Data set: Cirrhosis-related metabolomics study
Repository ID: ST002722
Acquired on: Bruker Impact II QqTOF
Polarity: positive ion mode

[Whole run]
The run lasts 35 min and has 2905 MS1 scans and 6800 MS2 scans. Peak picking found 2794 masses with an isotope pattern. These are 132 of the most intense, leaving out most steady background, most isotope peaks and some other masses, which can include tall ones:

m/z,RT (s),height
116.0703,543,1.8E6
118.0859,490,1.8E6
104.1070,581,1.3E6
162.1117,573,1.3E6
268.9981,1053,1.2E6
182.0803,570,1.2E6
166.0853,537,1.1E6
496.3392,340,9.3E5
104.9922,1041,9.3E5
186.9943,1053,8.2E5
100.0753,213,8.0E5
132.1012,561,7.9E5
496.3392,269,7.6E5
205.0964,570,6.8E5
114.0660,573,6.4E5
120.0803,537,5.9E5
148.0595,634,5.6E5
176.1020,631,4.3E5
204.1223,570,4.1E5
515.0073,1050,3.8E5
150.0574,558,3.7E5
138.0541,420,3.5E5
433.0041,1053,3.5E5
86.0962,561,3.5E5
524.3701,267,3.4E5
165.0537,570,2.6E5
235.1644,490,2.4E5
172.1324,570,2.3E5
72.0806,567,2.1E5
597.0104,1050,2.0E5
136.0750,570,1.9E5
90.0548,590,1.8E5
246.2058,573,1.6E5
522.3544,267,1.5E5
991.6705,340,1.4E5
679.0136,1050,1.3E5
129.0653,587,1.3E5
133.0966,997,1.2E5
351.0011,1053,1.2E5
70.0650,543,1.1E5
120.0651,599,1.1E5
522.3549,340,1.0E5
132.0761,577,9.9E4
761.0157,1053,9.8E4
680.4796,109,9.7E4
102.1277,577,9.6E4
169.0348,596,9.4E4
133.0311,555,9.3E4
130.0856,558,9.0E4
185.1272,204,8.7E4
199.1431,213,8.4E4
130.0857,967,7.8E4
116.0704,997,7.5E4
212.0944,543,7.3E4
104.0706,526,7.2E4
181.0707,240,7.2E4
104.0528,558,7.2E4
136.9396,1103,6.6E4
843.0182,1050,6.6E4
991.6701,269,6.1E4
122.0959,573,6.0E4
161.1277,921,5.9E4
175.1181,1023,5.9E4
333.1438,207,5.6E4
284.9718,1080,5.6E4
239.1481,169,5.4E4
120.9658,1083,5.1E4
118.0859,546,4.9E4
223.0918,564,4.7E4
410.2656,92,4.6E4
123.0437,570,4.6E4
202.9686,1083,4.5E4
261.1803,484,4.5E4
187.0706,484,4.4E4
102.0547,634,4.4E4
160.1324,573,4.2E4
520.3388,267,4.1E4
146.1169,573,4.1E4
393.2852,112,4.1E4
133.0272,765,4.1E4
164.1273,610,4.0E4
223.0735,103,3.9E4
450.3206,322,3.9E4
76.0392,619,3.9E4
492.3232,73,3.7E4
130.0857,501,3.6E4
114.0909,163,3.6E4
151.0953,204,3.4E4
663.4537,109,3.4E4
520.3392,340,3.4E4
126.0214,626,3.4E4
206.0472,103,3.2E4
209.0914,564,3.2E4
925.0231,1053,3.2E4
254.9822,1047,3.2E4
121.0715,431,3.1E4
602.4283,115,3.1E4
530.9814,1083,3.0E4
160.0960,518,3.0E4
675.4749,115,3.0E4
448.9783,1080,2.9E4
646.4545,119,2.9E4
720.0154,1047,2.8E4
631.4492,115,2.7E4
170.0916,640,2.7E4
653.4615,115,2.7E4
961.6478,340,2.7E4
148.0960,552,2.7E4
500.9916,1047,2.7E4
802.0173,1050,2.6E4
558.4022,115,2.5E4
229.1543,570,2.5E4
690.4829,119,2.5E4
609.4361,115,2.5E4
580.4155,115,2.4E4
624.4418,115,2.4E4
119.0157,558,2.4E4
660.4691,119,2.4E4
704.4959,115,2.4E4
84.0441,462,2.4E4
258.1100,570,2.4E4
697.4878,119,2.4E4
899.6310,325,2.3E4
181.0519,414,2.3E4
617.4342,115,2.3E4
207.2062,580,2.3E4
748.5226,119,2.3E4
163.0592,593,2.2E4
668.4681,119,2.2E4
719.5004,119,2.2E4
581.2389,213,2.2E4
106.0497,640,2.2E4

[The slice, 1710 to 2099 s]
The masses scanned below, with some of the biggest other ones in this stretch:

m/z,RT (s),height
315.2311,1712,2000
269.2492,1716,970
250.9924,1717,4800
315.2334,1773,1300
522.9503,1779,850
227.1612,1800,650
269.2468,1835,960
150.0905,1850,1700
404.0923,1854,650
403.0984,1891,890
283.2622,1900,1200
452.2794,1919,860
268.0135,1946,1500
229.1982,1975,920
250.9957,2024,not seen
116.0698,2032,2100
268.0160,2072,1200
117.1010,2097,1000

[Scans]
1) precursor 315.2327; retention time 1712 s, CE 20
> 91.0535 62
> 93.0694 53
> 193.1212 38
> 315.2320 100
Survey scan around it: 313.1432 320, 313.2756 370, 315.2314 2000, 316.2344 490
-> Composition C21H31O2+; not identified further. (p = 0.92).
Assigned peaks:
315.2320 precursor
193.1212 C12H17O2+ (C9H14 lost)
93.0694 C7H9+
91.0535 C7H7+

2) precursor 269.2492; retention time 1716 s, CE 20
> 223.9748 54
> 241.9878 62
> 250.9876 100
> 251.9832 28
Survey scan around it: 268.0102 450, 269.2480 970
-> Likely inorganic or metal-containing ion. A better scan would help confirm this. (p = 0.78)

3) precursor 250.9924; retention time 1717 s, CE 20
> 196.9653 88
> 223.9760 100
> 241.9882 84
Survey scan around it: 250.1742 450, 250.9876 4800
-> Likely inorganic or metal-containing ion. A better scan would help confirm this. (p = 0.77)

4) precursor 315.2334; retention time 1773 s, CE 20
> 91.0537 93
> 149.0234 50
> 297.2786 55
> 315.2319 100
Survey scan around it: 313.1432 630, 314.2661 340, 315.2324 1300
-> Ion formula probably C21H31O2+.

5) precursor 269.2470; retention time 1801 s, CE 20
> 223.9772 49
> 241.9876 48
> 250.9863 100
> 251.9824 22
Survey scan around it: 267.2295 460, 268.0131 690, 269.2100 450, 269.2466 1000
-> Likely inorganic or metal-containing ion. (p = 0.80)

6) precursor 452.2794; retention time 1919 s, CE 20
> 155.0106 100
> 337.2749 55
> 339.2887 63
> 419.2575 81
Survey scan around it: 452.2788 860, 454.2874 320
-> Ion formula probably C21H43NO7P+. (p = 0.53)

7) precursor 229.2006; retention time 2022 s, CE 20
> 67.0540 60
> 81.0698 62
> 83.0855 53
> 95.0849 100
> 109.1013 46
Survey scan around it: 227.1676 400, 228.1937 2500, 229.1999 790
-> Ion formula probably C13H26NO2+. The selected precursor is its M+1 isotope peak. (p = 0.67)

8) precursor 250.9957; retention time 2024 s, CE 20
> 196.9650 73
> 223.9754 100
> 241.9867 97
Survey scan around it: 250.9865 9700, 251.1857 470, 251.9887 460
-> Likely inorganic or metal-containing ion. A better scan would help confirm this. (p = 0.67)

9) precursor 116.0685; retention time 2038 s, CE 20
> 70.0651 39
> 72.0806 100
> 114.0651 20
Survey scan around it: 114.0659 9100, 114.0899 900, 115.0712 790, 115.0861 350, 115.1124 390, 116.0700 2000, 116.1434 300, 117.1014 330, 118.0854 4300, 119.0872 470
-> C5H10NO2+; most likely C5H9NO2 as [M+H]+. No structure assigned. (p = 0.91).
Assigned peaks:
72.0806 C4H10N+ (CO2 lost)
70.0651 C4H8N+ (CH2O2 lost)
Possible structures for C5H9NO2 [M+H]+ (probability):
Proline, O=C(O)C1CCCN1 33%
Allylglycine, C=CCC(N)C(=O)O 4%
not listed 63%

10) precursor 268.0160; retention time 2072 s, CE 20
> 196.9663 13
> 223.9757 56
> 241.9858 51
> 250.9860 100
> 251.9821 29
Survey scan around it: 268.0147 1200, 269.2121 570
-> Likely inorganic or metal-containing ion. (p = 0.80)

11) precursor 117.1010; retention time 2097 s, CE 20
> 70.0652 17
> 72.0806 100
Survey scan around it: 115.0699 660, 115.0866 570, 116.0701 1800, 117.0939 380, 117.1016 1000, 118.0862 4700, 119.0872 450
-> C5H13N2O+; most likely C5H12N2O as [M+H]+. No structure assigned. (p = 0.88).
Assigned peaks:
72.0806 C4H10N+ (CH3NO lost)
70.0652 C4H8N+ (CH5NO lost)

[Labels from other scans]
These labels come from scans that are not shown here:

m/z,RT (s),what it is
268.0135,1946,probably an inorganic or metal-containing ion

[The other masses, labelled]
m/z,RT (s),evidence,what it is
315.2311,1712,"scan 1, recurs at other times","C21H31O2+ (perhaps background, or a peak's tail)"
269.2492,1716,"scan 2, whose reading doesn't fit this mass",unlabelled
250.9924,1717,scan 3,probably an inorganic or metal-containing ion
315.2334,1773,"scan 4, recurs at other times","tentatively C21H31O2+ (perhaps background, or a peak's tail)"
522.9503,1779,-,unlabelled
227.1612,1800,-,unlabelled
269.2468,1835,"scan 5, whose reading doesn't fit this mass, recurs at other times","unlabelled (perhaps background, or a peak's tail)"
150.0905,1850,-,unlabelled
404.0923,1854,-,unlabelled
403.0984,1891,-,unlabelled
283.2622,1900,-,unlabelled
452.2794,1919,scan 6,tentatively C21H43NO7P+
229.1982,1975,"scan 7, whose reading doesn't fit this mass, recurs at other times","unlabelled (perhaps background, or a peak's tail)"
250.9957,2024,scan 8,"probably an inorganic or metal-containing ion (not in the survey scan, so doubtful)"
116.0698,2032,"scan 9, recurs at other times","probably C5H9NO2 [M+H]+ (perhaps background, or a peak's tail)"
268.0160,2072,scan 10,probably an inorganic or metal-containing ion
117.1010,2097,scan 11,probably C5H12N2O [M+H]+